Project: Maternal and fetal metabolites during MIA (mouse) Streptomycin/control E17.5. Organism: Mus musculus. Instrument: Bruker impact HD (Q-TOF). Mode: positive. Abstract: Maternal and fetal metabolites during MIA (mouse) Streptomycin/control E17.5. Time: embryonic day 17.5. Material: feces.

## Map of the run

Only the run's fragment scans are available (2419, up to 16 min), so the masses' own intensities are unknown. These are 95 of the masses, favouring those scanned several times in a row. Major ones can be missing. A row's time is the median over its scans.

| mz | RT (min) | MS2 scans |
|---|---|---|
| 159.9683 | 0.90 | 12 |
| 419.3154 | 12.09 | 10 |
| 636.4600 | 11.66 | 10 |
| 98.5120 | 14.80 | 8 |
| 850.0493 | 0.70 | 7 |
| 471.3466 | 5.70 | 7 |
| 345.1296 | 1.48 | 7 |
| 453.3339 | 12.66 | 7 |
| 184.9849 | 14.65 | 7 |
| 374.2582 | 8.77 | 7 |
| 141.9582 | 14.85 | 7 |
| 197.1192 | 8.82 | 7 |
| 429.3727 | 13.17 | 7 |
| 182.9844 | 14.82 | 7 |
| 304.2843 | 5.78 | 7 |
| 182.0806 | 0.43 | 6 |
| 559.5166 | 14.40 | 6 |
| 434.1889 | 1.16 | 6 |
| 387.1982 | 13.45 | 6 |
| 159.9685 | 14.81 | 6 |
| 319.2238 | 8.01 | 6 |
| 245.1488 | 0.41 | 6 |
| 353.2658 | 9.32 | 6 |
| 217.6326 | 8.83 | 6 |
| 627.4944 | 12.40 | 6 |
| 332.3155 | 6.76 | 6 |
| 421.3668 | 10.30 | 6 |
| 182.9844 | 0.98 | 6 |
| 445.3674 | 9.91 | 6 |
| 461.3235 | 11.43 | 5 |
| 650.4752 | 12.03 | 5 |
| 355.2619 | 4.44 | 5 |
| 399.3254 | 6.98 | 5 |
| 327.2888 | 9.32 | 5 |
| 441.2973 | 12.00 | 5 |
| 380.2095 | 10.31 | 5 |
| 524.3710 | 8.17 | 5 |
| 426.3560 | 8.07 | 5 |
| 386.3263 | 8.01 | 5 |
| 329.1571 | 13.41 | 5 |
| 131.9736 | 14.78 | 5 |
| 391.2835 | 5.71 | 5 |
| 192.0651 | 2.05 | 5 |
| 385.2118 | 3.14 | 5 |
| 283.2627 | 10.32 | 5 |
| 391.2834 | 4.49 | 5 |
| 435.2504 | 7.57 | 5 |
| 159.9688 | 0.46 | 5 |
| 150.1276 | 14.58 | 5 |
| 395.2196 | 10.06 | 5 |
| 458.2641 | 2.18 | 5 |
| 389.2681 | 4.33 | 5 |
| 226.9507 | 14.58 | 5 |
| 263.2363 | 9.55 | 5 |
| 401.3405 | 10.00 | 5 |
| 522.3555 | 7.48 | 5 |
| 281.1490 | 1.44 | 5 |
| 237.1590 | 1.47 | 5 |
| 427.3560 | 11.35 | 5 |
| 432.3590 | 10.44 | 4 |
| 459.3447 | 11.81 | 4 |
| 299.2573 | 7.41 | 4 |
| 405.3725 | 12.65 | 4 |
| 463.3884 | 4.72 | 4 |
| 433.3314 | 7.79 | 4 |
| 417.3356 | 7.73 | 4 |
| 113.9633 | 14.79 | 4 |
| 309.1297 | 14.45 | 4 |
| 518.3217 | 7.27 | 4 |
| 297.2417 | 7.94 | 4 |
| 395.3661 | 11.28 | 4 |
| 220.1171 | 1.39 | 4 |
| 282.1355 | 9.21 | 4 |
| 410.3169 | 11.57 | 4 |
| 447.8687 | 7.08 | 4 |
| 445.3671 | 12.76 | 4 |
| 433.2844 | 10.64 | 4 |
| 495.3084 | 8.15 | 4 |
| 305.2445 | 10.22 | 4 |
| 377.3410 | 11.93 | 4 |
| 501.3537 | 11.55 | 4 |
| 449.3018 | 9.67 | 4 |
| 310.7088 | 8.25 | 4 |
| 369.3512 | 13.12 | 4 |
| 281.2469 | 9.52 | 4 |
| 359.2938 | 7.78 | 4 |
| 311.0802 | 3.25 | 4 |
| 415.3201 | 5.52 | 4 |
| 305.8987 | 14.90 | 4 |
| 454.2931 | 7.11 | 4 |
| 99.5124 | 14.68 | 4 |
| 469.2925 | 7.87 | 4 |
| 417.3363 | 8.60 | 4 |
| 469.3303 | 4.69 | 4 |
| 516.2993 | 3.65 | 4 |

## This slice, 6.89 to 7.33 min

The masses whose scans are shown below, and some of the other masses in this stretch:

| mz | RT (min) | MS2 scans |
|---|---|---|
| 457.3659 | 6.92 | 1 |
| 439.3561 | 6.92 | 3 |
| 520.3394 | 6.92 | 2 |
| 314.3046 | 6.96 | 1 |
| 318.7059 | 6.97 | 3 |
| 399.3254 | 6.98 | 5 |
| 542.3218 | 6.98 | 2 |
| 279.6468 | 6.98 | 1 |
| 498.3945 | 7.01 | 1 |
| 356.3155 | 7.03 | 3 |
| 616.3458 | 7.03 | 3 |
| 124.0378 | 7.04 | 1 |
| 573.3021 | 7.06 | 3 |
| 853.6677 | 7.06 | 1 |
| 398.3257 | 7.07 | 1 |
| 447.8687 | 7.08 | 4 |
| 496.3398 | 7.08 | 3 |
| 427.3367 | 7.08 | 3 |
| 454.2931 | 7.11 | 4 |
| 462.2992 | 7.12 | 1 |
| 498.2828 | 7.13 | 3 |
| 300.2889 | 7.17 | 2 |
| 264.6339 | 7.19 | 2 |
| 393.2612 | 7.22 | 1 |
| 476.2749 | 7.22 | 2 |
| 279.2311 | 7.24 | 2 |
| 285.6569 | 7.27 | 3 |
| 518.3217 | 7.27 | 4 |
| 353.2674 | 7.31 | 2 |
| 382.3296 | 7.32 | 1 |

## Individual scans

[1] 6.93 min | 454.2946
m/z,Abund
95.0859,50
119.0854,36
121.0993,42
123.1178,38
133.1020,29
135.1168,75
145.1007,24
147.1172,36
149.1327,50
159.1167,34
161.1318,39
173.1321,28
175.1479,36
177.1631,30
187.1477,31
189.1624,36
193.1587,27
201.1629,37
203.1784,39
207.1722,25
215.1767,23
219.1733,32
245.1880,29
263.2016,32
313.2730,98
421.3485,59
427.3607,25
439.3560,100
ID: Low-mass fragments fit 173.1321 C13H17+, 161.1318 C12H17+, 159.1167 C12H15+, 145.1007 C11H13+, 135.1168 C10H15+, 119.0854 C9H11+, 95.0859 C7H11+.

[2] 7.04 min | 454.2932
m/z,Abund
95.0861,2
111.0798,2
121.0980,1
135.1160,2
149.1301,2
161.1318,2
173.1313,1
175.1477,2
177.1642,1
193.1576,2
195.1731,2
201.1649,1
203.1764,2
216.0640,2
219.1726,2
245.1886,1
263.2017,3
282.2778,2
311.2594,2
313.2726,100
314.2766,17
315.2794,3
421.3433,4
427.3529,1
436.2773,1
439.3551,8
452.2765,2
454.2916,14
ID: [M+H]+ of LPE 16:0, C21H44NO7P (rule-based lipid annotation).
Peaks:
- m/z 313.2726 C19H37O3+ (C2H8NO4P lost)
- m/z 454.2916 C21H45NO7P+ (precursor)

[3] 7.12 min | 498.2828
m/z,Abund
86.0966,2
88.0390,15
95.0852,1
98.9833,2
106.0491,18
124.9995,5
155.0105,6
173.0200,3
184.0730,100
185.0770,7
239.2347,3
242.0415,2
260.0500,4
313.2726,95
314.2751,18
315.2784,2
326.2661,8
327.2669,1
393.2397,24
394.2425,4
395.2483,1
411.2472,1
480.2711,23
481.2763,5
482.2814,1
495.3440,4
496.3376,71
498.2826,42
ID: Lipid LPS 16:0 (C22H44NO9P, [M+H]+); chains and positions are not fixed.
Peaks:
- m/z 88.0390 C3H6NO2+
- m/z 106.0491 C3H8NO3+
- m/z 124.9995 C2H6O4P+
- m/z 155.0105 C3H8O5P+
- m/z 184.0730 C5H15NO4P+
- m/z 313.2726 C19H37O3+ (C3H8NO6P lost)
- m/z 393.2397 C19H38O6P+ (C3H7NO3 lost)
- m/z 480.2711 C22H43NO8P+ (H2O lost)
- m/z 498.2826 C22H45NO9P+ (precursor)

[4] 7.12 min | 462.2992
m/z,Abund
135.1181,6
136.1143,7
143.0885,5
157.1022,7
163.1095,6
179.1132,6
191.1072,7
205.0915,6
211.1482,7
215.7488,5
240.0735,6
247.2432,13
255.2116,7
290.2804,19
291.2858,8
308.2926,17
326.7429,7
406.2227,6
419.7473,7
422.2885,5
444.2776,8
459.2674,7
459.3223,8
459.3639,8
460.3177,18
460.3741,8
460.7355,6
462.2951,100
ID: Tentative composition C23H45NO6P+. A better scan would help confirm this.

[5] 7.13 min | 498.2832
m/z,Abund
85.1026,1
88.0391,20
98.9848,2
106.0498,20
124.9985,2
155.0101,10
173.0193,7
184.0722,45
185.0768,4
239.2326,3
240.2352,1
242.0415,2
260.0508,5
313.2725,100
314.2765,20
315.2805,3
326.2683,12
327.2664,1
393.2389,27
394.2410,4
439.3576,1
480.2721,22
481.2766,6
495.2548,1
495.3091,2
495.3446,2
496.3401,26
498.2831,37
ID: Lipid LPS 16:0 (C22H44NO9P, [M+H]+); chains and positions are not fixed.
Peaks:
- m/z 88.0391 C3H6NO2+
- m/z 106.0498 C3H8NO3+
- m/z 155.0101 C3H8O5P+
- m/z 184.0722 C5H15NO4P+
- m/z 313.2725 C19H37O3+ (C3H8NO6P lost)
- m/z 326.2683 C19H36NO3+ (C3H9O6P lost)
- m/z 393.2389 C19H38O6P+ (C3H7NO3 lost)
- m/z 480.2721 C22H43NO8P+ (H2O lost)
- m/z 498.2831 C22H45NO9P+ (precursor)

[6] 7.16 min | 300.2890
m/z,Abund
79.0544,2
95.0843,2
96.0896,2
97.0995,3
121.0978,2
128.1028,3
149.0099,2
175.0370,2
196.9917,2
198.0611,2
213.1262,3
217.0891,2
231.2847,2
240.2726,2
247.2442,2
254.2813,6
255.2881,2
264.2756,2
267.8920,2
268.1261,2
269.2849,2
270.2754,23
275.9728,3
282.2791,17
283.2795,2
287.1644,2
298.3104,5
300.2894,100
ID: The ion is C18H38NO2+.

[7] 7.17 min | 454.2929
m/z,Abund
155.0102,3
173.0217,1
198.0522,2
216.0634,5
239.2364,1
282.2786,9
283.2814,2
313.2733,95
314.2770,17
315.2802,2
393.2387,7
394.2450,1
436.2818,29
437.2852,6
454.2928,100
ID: Lipid: LPE 16:0 (C21H44NO7P, [M+H]+). Branching and the place of the chain on the backbone are not determined.
Peaks:
- m/z 216.0634 C5H15NO6P+
- m/z 282.2786 C18H36NO+ (C3H9O6P lost)
- m/z 313.2733 C19H37O3+ (C2H8NO4P lost)
- m/z 393.2387 C19H38O6P+ (C2H7NO lost)
- m/z 436.2818 C21H43NO6P+ (H2O lost)
- m/z 454.2928 C21H45NO7P+ (precursor)

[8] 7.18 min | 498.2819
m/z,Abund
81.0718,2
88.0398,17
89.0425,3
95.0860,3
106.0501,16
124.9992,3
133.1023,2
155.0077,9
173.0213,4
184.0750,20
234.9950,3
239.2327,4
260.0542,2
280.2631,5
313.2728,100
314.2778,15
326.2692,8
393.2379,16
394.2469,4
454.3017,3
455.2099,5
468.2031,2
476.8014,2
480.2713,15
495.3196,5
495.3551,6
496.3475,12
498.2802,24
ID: A weak lead: LPS 16:0, C22H44NO9P, [M+H]+.
Peaks:
- m/z 88.0398 C3H6NO2+
- m/z 106.0501 C3H8NO3+
- m/z 184.0750 C12H10NO+
- m/z 280.2631 C18H34NO+
- m/z 313.2728 C19H37O3+ (C3H8NO6P lost)
- m/z 326.2692 C19H36NO3+ (C3H9O6P lost)
- m/z 393.2379 C19H38O6P+ (C3H7NO3 lost)
- m/z 480.2713 C22H43NO8P+ (H2O lost)
- m/z 498.2802 C22H45NO9P+ (precursor)

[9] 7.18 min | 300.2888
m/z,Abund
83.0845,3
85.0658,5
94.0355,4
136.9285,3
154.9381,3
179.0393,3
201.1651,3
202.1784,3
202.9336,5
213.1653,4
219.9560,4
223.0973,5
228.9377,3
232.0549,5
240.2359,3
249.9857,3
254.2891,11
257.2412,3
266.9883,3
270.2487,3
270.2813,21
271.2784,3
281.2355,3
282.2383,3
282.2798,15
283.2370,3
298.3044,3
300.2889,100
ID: The ion is C18H38NO2+.

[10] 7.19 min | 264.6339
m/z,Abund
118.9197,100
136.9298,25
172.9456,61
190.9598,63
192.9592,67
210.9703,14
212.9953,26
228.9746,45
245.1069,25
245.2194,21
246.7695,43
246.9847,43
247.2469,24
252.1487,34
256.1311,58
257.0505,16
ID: Likely inorganic or metal-containing ion.

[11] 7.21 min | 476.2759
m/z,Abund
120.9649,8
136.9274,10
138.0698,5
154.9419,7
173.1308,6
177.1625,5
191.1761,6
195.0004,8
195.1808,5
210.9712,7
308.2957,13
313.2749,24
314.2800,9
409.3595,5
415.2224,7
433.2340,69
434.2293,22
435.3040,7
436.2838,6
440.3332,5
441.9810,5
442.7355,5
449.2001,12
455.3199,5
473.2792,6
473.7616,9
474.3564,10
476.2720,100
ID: Tentative composition C21H44NNaO7P+. A better scan would help confirm this.

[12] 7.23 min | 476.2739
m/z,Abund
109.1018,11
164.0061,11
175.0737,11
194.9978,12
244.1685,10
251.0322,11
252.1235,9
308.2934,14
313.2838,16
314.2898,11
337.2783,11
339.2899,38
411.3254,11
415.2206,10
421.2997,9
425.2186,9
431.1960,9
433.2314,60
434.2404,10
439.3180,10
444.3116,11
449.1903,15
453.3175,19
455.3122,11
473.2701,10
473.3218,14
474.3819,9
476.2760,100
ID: A weak lead: LPE 16:0, C21H44NO7P, [M+Na]+.

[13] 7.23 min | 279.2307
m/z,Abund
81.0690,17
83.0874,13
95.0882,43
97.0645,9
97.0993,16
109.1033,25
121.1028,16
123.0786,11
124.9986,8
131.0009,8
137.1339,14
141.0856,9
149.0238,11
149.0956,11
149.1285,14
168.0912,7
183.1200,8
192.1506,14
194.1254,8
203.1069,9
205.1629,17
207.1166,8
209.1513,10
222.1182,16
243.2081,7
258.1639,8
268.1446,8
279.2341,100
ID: Low-mass fragments fit 149.0956 C10H13O+, 97.0645 C6H9O+.

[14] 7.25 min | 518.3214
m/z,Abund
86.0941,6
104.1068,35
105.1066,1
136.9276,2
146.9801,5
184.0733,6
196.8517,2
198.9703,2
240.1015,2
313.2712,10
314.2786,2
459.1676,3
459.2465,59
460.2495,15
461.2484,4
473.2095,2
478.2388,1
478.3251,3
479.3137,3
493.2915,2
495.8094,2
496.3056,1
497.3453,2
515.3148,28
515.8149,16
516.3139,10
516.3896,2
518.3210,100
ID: Likely the lipid LPC 16:0 (C24H50NO7P, [M+Na]+).
Peaks:
- m/z 104.1068 C5H14NO+
- m/z 459.2465 C21H41NaO7P+ (C3H9N lost)
- m/z 479.3137 C24H48O7P+ (H2NNa lost)
- m/z 518.3210 C24H50NNaO7P+ (precursor)

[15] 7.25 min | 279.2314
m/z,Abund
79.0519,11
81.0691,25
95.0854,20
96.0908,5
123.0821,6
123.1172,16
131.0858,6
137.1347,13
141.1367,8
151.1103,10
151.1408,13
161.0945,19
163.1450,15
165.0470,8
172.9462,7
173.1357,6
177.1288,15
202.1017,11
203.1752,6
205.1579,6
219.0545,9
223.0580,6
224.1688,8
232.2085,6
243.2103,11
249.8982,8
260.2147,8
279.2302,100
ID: The ion is C18H31O2+.

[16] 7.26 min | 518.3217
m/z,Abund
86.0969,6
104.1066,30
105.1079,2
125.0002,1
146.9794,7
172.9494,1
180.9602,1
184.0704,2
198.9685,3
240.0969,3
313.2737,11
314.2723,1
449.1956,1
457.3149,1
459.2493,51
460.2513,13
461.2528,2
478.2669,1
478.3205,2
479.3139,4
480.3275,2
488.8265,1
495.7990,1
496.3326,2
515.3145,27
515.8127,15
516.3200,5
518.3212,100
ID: The ion is C24H50NNaO7P+. A better scan would help confirm this.

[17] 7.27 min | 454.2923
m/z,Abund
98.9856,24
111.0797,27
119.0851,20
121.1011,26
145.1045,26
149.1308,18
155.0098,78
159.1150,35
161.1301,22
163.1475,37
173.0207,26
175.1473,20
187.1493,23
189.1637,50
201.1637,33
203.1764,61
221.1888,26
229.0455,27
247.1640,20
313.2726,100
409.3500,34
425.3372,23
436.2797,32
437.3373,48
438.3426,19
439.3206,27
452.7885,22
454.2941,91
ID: Tentative composition C21H45NO7P+.
Peaks:
- m/z 111.0797 C7H11O+
- m/z 119.0851 C9H11+
- m/z 121.1011 C9H13+
- m/z 155.0098 C3H8O5P+
- m/z 163.1475 C12H19+
- m/z 173.0207 C3H10O6P+
- m/z 175.1473 C13H19+
- m/z 189.1637 C14H21+
- m/z 201.1637 C15H21+
- m/z 221.1888 C15H25O+
- m/z 313.2726 C19H37O3+ (C2H8NO4P lost)
- m/z 436.2797 C21H43NO6P+ (H2O lost)
- m/z 454.2941 C21H45NO7P+ (precursor)

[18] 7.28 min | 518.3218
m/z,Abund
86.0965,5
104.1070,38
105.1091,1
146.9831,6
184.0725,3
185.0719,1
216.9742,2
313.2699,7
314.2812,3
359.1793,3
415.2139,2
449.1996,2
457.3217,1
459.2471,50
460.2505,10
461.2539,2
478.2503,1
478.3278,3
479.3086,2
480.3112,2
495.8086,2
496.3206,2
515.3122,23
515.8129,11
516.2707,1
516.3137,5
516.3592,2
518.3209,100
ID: Likely the lipid LPC 16:0 (C24H50NO7P, [M+Na]+).
Peaks:
- m/z 86.0965 C5H12N+
- m/z 104.1070 C5H14NO+
- m/z 146.9831 C4H4O4P+
- m/z 459.2471 C21H41NaO7P+ (C3H9N lost)
- m/z 478.3278 C24H49NO6P+ (HNaO lost)
- m/z 479.3086 C22H49NaO7P+ (C2HN lost)
- m/z 518.3209 C24H50NNaO7P+ (precursor)

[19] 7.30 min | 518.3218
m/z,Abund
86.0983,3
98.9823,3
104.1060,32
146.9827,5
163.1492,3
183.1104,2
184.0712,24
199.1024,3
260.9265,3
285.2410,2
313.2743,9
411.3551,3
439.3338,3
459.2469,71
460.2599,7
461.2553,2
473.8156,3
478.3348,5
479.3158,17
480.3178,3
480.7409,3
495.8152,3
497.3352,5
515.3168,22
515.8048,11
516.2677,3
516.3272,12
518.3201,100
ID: Likely the lipid LPC 16:0 (C24H50NO7P, [M+Na]+).
Peaks:
- m/z 104.1060 C5H14NO+
- m/z 459.2469 C21H41NaO7P+ (C3H9N lost)
- m/z 518.3201 C24H50NNaO7P+ (precursor)

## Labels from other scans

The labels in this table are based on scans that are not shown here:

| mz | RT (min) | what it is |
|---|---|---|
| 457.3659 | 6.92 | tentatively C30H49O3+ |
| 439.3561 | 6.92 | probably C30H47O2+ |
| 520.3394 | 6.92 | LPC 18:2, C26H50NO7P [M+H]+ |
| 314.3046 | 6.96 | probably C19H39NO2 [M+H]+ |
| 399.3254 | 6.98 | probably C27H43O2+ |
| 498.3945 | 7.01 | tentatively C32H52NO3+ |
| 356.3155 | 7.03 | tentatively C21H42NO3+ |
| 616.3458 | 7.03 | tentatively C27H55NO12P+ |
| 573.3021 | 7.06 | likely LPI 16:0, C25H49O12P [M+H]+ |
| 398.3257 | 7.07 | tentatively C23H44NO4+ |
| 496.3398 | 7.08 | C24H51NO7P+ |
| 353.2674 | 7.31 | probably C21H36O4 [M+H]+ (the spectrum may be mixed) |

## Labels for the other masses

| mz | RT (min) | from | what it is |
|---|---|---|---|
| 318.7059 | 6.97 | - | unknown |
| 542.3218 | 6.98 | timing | probably [M+Na]+ of the molecule that gives 520.3394 (LPC 18:2) |
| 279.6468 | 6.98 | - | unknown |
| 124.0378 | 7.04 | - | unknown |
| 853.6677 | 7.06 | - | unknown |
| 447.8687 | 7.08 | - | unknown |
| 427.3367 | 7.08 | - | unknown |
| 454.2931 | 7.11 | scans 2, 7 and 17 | LPE 16:0, C21H44NO7P [M+H]+ |
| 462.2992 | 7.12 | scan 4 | tentatively C23H45NO6P+ |
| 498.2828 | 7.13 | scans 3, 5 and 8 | LPS 16:0, C22H44NO9P [M+H]+ |
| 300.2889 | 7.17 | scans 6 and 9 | probably C18H38NO2+ |
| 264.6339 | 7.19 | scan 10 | probably an inorganic or metal-containing ion |
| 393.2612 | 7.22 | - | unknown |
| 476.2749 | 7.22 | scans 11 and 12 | tentatively LPE 16:0, C21H44NO7P [M+Na]+ |
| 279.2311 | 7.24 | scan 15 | probably C18H31O2+ |
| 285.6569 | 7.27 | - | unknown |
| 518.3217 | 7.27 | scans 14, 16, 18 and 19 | likely LPC 16:0, C24H50NO7P [M+Na]+ |
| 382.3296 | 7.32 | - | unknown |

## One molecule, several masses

- At 6.92 min, 2 masses probably come from one molecule, LPC 18:2 (C26H50NO7P): 520.3394 [M+H]+ and 542.3218 [M+Na]+.